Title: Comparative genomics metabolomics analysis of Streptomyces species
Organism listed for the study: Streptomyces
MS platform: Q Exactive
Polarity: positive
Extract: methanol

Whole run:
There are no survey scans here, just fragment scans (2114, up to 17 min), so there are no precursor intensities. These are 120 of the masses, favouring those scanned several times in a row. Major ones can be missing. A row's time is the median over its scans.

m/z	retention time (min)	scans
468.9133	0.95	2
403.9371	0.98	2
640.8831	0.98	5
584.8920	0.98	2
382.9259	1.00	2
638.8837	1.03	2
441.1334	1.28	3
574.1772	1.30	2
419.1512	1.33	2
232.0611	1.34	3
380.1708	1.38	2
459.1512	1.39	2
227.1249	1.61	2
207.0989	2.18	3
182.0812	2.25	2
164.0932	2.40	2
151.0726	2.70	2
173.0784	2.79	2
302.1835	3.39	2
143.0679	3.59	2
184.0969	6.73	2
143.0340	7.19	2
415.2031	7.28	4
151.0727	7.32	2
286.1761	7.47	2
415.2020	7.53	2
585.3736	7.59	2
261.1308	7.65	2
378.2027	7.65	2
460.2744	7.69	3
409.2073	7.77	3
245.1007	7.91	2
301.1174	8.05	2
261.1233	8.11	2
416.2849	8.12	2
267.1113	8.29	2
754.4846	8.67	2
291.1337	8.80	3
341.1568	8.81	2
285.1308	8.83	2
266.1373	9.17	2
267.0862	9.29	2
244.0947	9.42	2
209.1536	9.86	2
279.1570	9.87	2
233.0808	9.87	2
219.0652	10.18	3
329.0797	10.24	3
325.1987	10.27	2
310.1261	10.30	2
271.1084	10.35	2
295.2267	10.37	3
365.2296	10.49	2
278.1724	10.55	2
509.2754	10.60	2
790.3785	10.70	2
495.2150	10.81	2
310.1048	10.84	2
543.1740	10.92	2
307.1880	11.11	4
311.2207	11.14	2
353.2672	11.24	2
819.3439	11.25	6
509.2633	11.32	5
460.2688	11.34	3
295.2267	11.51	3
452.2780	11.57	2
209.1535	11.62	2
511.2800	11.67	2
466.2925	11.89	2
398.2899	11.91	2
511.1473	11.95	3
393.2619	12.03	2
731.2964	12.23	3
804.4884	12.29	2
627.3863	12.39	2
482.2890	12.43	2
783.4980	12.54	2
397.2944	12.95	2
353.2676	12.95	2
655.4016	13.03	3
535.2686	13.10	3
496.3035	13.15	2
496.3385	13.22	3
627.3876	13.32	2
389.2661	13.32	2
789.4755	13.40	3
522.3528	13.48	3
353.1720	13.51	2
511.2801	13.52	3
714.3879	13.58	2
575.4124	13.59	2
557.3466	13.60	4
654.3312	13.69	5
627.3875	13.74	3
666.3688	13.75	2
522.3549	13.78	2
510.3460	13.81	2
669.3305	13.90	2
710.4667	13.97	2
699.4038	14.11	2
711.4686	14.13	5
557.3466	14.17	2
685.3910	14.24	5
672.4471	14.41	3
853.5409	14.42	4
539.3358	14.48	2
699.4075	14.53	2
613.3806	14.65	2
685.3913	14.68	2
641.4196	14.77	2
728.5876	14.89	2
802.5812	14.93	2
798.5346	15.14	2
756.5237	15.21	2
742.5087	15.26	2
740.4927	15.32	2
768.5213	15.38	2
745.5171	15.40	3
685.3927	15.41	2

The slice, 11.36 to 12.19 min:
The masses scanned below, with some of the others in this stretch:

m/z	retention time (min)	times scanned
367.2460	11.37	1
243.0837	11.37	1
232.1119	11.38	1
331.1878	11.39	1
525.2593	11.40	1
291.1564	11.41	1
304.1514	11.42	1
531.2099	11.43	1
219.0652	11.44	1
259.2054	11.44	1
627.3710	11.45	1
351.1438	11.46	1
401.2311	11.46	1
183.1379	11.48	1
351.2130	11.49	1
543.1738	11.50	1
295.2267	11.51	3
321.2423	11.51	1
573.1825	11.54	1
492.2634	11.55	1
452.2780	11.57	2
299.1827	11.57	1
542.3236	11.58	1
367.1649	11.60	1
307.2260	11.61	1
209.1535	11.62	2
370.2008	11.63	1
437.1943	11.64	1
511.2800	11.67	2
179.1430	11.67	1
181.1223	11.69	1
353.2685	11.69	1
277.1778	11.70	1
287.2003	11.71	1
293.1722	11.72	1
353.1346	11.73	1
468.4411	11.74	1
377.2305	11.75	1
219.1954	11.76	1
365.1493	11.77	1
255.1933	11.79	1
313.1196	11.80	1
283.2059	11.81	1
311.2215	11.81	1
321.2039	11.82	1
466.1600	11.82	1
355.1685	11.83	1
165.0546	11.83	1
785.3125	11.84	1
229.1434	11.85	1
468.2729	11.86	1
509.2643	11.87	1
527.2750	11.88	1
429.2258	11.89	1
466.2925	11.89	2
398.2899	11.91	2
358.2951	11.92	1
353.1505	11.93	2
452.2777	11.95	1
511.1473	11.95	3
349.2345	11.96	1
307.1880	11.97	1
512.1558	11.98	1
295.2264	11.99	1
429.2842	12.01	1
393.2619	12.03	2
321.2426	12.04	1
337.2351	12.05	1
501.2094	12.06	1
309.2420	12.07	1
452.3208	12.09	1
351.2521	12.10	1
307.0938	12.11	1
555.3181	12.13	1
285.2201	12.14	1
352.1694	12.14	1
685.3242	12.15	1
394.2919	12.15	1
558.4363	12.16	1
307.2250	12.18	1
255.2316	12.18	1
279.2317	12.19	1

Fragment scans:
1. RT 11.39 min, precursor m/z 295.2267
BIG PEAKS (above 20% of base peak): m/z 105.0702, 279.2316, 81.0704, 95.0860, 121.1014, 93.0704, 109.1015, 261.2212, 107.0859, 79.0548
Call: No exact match. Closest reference: FA 18:2;O ([M+H-H2O]+ 279.2319), shifted by +15.9949 (+O). That gives C18H31O3+. The scaffold is a hypothesis.
Annotated peaks:
79.0548 C6H7+
81.0704 C6H9+
93.0704 C7H9+
95.0860 C7H11+
105.0702 C8H9+
107.0859 C8H11+
109.1015 C8H13+
121.1014 C9H13+

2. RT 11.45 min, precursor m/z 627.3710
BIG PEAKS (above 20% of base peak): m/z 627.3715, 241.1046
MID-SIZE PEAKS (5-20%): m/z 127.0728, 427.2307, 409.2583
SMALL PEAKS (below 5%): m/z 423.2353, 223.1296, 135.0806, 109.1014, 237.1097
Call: Fragments with one fitting formula: 135.0806 C9H11O+, 109.1014 C8H13+.

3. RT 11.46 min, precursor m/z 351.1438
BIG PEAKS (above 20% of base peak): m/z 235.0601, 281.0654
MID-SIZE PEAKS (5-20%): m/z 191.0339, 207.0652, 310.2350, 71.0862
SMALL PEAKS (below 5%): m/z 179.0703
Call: Likely formula C18H22O7 ([M+H]+, ion C18H23O7+). Likely class: Isocoumarins and derivatives.
Annotated peaks:
71.0862 C5H11+
179.0703 C10H11O3+
191.0339 C10H7O4+
207.0652 C11H11O4+
235.0601 C12H11O5+
281.0654 C13H13O7+ (loss of C5H10)

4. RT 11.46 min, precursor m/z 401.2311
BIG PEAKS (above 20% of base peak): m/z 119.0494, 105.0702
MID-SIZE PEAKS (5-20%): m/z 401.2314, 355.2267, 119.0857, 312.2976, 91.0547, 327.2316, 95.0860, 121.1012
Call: Losses from the precursor: CH2O2 to 355.2267. Candidate ion formulas, none certain: C24H33O5+, score 0.67. Under C24H33O5+: assigned ions: 355.2267 C23H31O3+, 327.2316 C22H31O2+, 121.1012 C9H13+, 119.0857 C9H11+, 119.0494 C8H7O+, 105.0702 C8H9+, 95.0860 C7H11+, 91.0547 C7H7+.

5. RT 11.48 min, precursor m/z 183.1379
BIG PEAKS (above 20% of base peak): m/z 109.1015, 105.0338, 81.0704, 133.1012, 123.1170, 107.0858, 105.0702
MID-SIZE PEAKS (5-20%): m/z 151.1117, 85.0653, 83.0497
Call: Likely formula C11H18O2 ([M+H]+, ion C11H19O2+).
Annotated peaks:
81.0704 C6H9+
83.0497 C5H7O+
85.0653 C5H9O+ (loss of C6H10O)
105.0702 C8H9+
107.0858 C8H11+ (loss of C3H8O2)
109.1015 C8H13+ (loss of C3H6O2)
123.1170 C9H15+ (loss of C2H4O2)
133.1012 C10H13+
151.1117 C10H15O+ (loss of CH4O)

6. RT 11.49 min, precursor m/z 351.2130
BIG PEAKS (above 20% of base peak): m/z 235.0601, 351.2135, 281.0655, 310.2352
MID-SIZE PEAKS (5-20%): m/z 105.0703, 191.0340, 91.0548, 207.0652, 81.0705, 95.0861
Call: Best ion formula, uncertain: C18H32NaO5+. A better scan would help confirm this.

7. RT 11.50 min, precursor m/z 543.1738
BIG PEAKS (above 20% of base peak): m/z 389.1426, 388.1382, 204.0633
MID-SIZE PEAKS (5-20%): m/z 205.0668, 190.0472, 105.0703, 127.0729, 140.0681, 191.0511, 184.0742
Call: Fragments with one fitting formula: 105.0703 C8H9+.

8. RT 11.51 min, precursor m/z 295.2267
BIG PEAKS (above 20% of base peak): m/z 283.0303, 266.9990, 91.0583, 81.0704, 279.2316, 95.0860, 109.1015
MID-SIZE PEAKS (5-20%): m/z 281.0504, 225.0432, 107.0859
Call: Likely formula C18H30O3 ([M+H]+, ion C18H31O3+). Much of the strong signal is not assigned to this ion.

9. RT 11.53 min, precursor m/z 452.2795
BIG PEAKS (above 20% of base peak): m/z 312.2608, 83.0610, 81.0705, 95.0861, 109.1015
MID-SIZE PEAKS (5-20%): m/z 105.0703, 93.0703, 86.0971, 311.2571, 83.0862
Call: Fragments with one fitting formula: 109.1015 C8H13+, 105.0703 C8H9+, 95.0861 C7H11+, 93.0703 C7H9+, 86.0971 C5H12N+, 83.0862 C6H11+, 83.0610 C4H7N2+, 81.0705 C6H9+.

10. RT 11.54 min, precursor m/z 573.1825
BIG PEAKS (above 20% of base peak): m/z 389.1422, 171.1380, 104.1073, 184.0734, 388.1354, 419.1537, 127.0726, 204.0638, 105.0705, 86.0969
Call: Fragments with one fitting formula: 171.1380 C10H19O2+, 105.0705 C8H9+, 104.1073 C5H14NO+, 86.0969 C5H12N+. Often a marker: 104.1073 (choline); isomers are possible.

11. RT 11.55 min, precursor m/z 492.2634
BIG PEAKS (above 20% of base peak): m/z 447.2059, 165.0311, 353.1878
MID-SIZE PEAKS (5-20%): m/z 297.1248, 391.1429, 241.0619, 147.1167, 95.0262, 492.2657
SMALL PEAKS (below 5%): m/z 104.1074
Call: Losses from the precursor: C2H7N to 447.2059. Fragments with one fitting formula: 147.1167 C11H15+.

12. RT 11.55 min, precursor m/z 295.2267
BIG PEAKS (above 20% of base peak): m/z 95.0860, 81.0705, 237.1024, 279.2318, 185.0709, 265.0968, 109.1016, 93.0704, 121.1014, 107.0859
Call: The ion is C18H31O3+.
Annotated peaks:
81.0705 C6H9+
93.0704 C7H9+
95.0860 C7H11+
107.0859 C8H11+
109.1016 C8H13+
121.1014 C9H13+

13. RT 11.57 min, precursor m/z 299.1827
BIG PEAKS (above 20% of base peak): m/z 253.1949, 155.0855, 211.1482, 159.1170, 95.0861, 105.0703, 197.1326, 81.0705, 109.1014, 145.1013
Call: Candidate ion formulas, none certain: C20H27S+, score 0.85. Under C20H27S+: peaks explained: 253.1949 C19H25+, 211.1482 C16H19+, 197.1326 C15H17+, 159.1170 C12H15+, 155.0855 C12H11+, 145.1013 C11H13+, 109.1014 C8H13+, 105.0703 C8H9+, 95.0861 C7H11+, 81.0705 C6H9+.

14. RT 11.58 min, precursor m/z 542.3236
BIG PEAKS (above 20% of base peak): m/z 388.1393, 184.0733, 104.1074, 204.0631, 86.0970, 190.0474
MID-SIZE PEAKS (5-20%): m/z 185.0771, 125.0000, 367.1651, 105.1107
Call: [M+H]+ of LPC 20:5, C28H48NO7P (rule-based lipid annotation). The chain is known only by its carbons and double bonds.
Annotated peaks:
86.0970 C5H12N+
104.1074 C5H14NO+
125.0000 C2H6O4P+
184.0733 C5H15NO4P+
190.0474 C3H13NO6P+
204.0631 C4H15NO6P+

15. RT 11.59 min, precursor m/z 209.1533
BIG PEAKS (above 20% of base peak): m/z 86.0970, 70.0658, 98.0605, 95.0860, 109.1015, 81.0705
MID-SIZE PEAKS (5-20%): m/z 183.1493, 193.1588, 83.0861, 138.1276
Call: Fragments with one fitting formula: 138.1276 C9H16N+, 109.1015 C8H13+, 95.0860 C7H11+, 86.0970 C5H12N+, 83.0861 C6H11+, 81.0705 C6H9+. Often a marker: 86.0970 (leucine or isoleucine immonium); isomers are possible.

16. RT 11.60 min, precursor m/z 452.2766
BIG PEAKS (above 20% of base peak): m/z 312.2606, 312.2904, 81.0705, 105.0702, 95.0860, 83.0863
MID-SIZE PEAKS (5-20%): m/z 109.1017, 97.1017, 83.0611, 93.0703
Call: The ion is C21H43NO7P+. Likely class: Glycerophospholipids. A better scan would help confirm this.
Annotated peaks:
81.0705 C6H9+
83.0863 C6H11+
93.0703 C7H9+
95.0860 C7H11+
97.1017 C7H13+
105.0702 C8H9+
109.1017 C8H13+
312.2904 C19H38NO2+

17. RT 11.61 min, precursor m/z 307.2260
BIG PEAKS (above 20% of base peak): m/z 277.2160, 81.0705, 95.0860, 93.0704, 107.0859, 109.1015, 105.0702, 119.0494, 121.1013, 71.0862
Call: A weak lead: MG 16:3, C19H32O4, [M+H-H2O]+.
Annotated peaks:
71.0862 C5H11+
81.0705 C6H9+
93.0704 C7H9+
95.0860 C7H11+
105.0702 C8H9+
107.0859 C8H11+
109.1015 C8H13+
119.0494 C8H7O+
121.1013 C9H13+
277.2160 C18H29O2+ (loss of CH2O)

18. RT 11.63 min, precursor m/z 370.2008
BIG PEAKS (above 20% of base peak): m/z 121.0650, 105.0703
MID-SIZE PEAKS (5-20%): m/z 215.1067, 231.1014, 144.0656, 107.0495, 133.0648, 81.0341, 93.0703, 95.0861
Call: The ion is C22H28NO4+.
Annotated peaks:
81.0341 C5H5O+
93.0703 C7H9+
95.0861 C7H11+
105.0703 C8H9+
107.0495 C7H7O+
121.0650 C8H9O+
133.0648 C9H9O+
215.1067 C14H15O2+
231.1014 C14H15O3+

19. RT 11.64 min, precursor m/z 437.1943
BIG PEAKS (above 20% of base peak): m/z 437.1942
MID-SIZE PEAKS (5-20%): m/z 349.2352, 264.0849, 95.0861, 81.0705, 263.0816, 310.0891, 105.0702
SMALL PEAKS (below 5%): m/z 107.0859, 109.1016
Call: Best ion formula, uncertain: C24H30NaO6+. A better scan would help confirm this.
Ranked candidates for C24H30O6 [M+Na]+:
0.14 Eplerenone, COC(=O)C1CC2=CC(=O)CCC2(C)C23OC2CC2(C)C(CCC24CCC(=O)O4)C13
0.86 not listed
Annotated peaks:
81.0705 C6H9+
95.0861 C7H11+
105.0702 C8H9+
107.0859 C8H11+
109.1016 C8H13+
437.1942 C24H30NaO6+ precursor

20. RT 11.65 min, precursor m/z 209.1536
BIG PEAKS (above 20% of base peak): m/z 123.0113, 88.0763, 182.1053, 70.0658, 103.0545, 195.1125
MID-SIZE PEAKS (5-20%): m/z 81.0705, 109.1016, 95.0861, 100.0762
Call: Fragments with one fitting formula: 109.1016 C8H13+, 95.0861 C7H11+, 81.0705 C6H9+.

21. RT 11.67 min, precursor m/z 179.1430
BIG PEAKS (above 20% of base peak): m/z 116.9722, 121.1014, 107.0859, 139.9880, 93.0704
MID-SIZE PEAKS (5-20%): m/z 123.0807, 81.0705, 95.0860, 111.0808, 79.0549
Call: The ion is C12H19O+.
Annotated peaks:
79.0549 C6H7+
81.0705 C6H9+ (loss of C6H10O)
93.0704 C7H9+ (loss of C5H10O)
95.0860 C7H11+ (loss of C5H8O)
107.0859 C8H11+ (loss of C4H8O)
111.0808 C7H11O+ (loss of C5H8)
121.1014 C9H13+ (loss of C3H6O)
123.0807 C8H11O+ (loss of C4H8)

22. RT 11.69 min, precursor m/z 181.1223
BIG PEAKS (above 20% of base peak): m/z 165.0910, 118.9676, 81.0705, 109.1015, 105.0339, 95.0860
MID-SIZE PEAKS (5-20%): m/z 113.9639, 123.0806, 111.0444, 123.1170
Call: Likely formula C11H16O2 ([M+H]+, ion C11H17O2+).
Annotated peaks:
81.0705 C6H9+
95.0860 C7H11+ (loss of C4H6O2)
109.1015 C8H13+ (loss of C3H4O2)
111.0444 C6H7O2+ (loss of C5H10)
123.0806 C8H11O+ (loss of C3H6O)
123.1170 C9H15+ (loss of C2H2O2)
165.0910 C10H13O2+ (loss of CH4)

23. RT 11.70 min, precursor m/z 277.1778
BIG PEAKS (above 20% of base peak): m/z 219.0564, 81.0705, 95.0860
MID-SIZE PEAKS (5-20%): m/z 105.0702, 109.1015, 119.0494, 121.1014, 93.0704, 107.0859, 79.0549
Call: Best ion formula, uncertain: C15H26NaO3+.
Annotated peaks:
79.0549 C6H7+
81.0705 C6H9+
93.0704 C7H9+
95.0860 C7H11+
105.0702 C8H9+
107.0859 C8H11+
109.1015 C8H13+
119.0494 C8H7O+
121.1014 C9H13+

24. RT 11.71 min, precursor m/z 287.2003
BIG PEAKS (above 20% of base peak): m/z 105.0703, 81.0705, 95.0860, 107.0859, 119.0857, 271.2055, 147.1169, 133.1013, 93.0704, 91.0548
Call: The ion is C19H27O2+.
Annotated peaks:
81.0705 C6H9+
91.0548 C7H7+
93.0704 C7H9+
95.0860 C7H11+
105.0703 C8H9+
107.0859 C8H11+
119.0857 C9H11+
133.1013 C10H13+
147.1169 C11H15+

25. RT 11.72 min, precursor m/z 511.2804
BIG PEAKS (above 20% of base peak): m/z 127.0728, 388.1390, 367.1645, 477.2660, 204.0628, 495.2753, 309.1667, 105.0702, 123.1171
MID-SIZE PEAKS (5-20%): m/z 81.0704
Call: The ion is C29H39N2O6+. A better scan would help confirm this.

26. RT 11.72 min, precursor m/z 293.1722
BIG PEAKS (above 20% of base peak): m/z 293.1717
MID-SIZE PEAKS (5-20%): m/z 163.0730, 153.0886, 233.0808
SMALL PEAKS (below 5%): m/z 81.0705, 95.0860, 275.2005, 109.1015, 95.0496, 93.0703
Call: Likely formula C15H26O4 ([M+Na]+, ion C15H26NaO4+).
Annotated peaks:
81.0705 C6H9+
93.0703 C7H9+
95.0496 C6H7O+
95.0860 C7H11+
109.1015 C8H13+
153.0886 C7H14NaO2+
163.0730 C8H12NaO2+
293.1717 C15H26NaO4+ precursor

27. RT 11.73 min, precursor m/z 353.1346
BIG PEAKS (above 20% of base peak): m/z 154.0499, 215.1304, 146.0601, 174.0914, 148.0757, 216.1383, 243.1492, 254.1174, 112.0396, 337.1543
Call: Candidate ion formulas, none certain: C16H21N2O7+, score 0.60. The first would be C16H20N2O7 as [M+H]+. Under C16H21N2O7+: fragment formulas: 216.1383 C14H18NO+, 174.0914 C11H12NO+, 154.0499 C7H8NO3+, 148.0757 C9H10NO+, 146.0601 C9H8NO+, 112.0396 C5H6NO2+.

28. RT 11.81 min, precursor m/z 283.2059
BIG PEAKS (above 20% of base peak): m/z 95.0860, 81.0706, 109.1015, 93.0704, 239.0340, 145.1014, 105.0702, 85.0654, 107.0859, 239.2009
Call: The ion is C20H27O+.
Annotated peaks:
81.0706 C6H9+
85.0654 C5H9O+
93.0704 C7H9+
95.0860 C7H11+
105.0702 C8H9+
107.0859 C8H11+
109.1015 C8H13+
145.1014 C11H13+

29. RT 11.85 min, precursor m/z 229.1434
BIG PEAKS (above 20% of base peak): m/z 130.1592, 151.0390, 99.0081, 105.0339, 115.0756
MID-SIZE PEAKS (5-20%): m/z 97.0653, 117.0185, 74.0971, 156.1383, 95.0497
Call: Likely formula C12H20O4 ([M+H]+, ion C12H21O4+).

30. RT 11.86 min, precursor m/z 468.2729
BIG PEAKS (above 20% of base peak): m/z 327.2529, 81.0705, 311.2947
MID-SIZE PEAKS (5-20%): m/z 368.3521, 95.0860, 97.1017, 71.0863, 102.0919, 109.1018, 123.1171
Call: Likely formula C21H42NO8P ([M+H]+, ion C21H43NO8P+). Likely class: Glycerophospholipids.
Annotated peaks:
71.0863 C5H11+
81.0705 C6H9+
95.0860 C7H11+
97.1017 C7H13+
102.0919 C5H12NO+
109.1018 C8H13+
123.1171 C9H15+
311.2947 C20H39O2+
327.2529 C19H35O4+

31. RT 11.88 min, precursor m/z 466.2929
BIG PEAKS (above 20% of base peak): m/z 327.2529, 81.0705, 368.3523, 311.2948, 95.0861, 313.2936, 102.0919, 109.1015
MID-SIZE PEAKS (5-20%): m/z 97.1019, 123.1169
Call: Fragments with one fitting formula: 123.1169 C9H15+, 109.1015 C8H13+, 102.0919 C5H12NO+, 97.1019 C7H13+, 95.0861 C7H11+, 81.0705 C6H9+.

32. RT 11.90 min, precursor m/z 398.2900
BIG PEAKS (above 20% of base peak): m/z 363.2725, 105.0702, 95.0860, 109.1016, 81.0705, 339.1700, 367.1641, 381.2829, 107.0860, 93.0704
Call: Likely formula C22H39NO5 ([M+H]+, ion C22H40NO5+). A better scan would help confirm this.
Annotated peaks:
81.0705 C6H9+
93.0704 C7H9+
95.0860 C7H11+
105.0702 C8H9+
107.0860 C8H11+
109.1016 C8H13+

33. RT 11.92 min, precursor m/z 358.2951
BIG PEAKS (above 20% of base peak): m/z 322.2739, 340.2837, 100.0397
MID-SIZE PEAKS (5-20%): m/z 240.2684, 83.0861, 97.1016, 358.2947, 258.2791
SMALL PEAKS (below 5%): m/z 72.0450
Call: The ion is C20H40NO4+. Likely class: Fatty Acyls.
Annotated peaks:
72.0450 C3H6NO+
83.0861 C6H11+
97.1016 C7H13+
100.0397 C4H6NO2+
240.2684 C16H34N+
258.2791 C16H36NO+
322.2739 C20H36NO2+ (loss of 2 H2O)
358.2947 C20H40NO4+ precursor

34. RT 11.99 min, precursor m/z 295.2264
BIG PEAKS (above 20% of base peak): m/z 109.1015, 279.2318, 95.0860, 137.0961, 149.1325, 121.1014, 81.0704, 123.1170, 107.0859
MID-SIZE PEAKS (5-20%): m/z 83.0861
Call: Level 3: related to FA 18:2;O, with -H2 (-2.0157 Da). So [M+H]+ of C18H30O3. The formula is firmer than the structure.
Annotated peaks:
81.0704 C6H9+
83.0861 C6H11+
95.0860 C7H11+
107.0859 C8H11+
109.1015 C8H13+
121.1014 C9H13+
123.1170 C9H15+
137.0961 C9H13O+
149.1325 C11H17+

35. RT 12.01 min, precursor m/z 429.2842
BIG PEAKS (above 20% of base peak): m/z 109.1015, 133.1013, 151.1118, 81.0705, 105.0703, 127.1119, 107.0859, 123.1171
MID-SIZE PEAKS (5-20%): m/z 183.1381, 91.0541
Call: Likely formula C23H40O7 ([M+H]+, ion C23H41O7+).
Ranked candidates for C23H40O7 [M+H]+:
0.06 CCCCCC(CC(O)CC(=O)OC(CC=CC(=O)OC)CCCCC)OC(C)=O (in silico)
0.04 CCCCCC1CC(OC)CC(=O)OC(CCCCC)CC(OC(C)=O)CC(=O)O1 (in silico)
0.90 not listed
Annotated peaks:
81.0705 C6H9+
91.0541 C7H7+
105.0703 C8H9+
107.0859 C8H11+
109.1015 C8H13+
123.1171 C9H15+
127.1119 C8H15O+
133.1013 C10H13+
151.1118 C10H15O+
183.1381 C11H19O2+

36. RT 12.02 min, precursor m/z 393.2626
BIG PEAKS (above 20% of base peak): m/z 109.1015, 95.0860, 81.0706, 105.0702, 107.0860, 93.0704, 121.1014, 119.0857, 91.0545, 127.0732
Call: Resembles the [M+H-H2O]+ spectrum of Prostaglandin H1 (CCCCCC(O)C=CC1C2CC(OO2)C1CCCCCCC(=O)O, m/z 337.2373); the precursor differs by +C3H4O. Ion formula C23H37O5+. The link is tentative.
Annotated peaks:
81.0706 C6H9+
91.0545 C7H7+
93.0704 C7H9+
95.0860 C7H11+
105.0702 C8H9+
107.0860 C8H11+
109.1015 C8H13+
119.0857 C9H11+
121.1014 C9H13+

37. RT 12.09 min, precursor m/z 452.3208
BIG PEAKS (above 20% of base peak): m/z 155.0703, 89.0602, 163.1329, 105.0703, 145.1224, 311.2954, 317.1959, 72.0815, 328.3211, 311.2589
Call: The ion is C22H46NO8+.
Annotated peaks:
89.0602 C4H9O2+
105.0703 C8H9+
145.1224 C8H17O2+
155.0703 C8H11O3+
163.1329 C8H19O3+
311.2589 C19H35O3+
311.2954 C20H39O2+
328.3211 C20H42NO2+

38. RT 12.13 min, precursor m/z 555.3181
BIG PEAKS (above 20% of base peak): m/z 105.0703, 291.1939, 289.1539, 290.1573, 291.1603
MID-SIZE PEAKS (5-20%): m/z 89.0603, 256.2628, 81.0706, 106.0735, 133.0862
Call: Fragments with one fitting formula: 133.0862 C6H13O3+, 105.0703 C8H9+, 89.0603 C4H9O2+, 81.0706 C6H9+. Often a marker: 89.0603 (polyethylene glycol unit); isomers are possible.

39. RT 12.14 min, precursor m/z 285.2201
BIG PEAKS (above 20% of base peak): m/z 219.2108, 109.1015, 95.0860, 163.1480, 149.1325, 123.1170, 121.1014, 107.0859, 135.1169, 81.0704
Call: Best ion formula, uncertain: C20H29O+.
Annotated peaks:
81.0704 C6H9+
95.0860 C7H11+
107.0859 C8H11+
109.1015 C8H13+
121.1014 C9H13+
123.1170 C9H15+
135.1169 C10H15+
149.1325 C11H17+
163.1480 C12H19+
219.2108 C16H27+ (loss of C4H2O)

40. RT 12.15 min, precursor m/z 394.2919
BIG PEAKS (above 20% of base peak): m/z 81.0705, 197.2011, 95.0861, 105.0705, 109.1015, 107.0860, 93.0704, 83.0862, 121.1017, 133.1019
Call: Fragments with one fitting formula: 133.1019 C10H13+, 121.1017 C9H13+, 109.1015 C8H13+, 107.0860 C8H11+, 105.0705 C8H9+, 95.0861 C7H11+, 93.0704 C7H9+, 83.0862 C6H11+, 81.0705 C6H9+.

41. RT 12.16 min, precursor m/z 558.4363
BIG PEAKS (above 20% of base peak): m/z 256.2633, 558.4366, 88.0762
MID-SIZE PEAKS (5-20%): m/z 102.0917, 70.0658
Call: Formula only (level 4): ion C31H60NO7+; adduct uncertain.
Annotated peaks:
70.0658 C4H8N+
88.0762 C4H10NO+
102.0917 C5H12NO+
256.2633 C16H34NO+
558.4366 C31H60NO7+ precursor

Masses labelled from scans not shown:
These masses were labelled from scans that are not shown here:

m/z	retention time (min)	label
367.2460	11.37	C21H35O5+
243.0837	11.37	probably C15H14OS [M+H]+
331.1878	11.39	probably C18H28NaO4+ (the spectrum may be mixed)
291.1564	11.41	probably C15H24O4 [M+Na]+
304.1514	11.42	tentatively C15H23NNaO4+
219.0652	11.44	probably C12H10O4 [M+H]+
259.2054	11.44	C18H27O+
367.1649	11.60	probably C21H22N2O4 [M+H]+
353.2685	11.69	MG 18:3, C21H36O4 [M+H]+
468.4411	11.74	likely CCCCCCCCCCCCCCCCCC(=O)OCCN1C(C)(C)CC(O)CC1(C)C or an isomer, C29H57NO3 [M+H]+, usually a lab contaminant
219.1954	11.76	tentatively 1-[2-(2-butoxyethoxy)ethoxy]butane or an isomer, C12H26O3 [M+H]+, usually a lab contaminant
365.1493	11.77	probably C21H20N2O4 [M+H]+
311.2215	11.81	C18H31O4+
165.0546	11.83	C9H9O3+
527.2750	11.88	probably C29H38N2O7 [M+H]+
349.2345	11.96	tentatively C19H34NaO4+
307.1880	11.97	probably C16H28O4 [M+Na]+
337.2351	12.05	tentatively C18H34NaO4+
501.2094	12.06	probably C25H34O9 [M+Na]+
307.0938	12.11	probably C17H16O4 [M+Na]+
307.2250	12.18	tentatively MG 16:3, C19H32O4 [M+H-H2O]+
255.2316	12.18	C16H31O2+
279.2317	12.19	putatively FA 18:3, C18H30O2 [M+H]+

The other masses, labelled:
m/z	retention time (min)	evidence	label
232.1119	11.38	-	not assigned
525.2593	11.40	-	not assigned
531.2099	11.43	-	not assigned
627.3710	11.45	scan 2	not assigned
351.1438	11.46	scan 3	probably C18H22O7 [M+H]+
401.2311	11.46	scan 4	not assigned
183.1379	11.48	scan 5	probably C11H18O2 [M+H]+
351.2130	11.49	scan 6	tentatively C18H32NaO5+
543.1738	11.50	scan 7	not assigned
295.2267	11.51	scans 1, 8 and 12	probably C18H30O3 [M+H]+ (the spectrum may be mixed)
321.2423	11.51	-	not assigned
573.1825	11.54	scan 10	not assigned
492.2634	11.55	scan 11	not assigned
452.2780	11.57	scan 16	probably C21H43NO7P+
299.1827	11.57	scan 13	not assigned
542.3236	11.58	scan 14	LPC 20:5, C28H48NO7P [M+H]+
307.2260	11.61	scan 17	tentatively MG 16:3, C19H32O4 [M+H-H2O]+
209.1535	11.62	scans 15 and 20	not assigned
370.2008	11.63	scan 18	C22H28NO4+
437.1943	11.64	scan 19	tentatively C24H30NaO6+
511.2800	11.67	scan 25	probably C29H39N2O6+
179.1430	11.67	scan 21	C12H19O+
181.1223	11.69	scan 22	probably C11H16O2 [M+H]+
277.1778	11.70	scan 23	tentatively C15H26NaO3+
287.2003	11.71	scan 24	C19H27O2+
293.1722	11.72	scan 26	probably C15H26O4 [M+Na]+
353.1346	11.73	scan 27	not assigned
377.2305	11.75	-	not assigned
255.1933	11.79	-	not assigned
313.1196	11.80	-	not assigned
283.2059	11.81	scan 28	C20H27O+
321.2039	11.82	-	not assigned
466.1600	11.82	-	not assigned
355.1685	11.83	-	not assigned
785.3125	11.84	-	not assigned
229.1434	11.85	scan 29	probably C12H20O4 [M+H]+
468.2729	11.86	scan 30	probably C21H42NO8P [M+H]+
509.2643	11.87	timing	probably [M+H-H2O]+ of the molecule that gives 527.2750 (C29H38N2O7)
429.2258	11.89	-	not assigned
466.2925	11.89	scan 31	not assigned
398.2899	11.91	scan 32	probably C22H39NO5 [M+H]+
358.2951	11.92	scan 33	C20H40NO4+
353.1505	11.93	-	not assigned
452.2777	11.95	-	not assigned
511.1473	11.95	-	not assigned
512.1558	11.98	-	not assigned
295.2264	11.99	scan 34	probably C18H30O3 [M+H]+
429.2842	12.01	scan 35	probably C23H40O7 [M+H]+
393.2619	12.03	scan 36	C23H37O5+
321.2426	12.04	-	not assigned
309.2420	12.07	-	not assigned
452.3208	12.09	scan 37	C22H46NO8+
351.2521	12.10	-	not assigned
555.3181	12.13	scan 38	not assigned
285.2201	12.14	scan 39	tentatively C20H29O+
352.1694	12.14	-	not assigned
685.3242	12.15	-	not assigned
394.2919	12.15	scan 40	not assigned
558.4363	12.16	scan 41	C31H60NO7+

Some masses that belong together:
- At 11.88 min, 2 masses probably come from one molecule, C29H38N2O7: 527.2750 [M+H]+ and 509.2643 [M+H-H2O]+.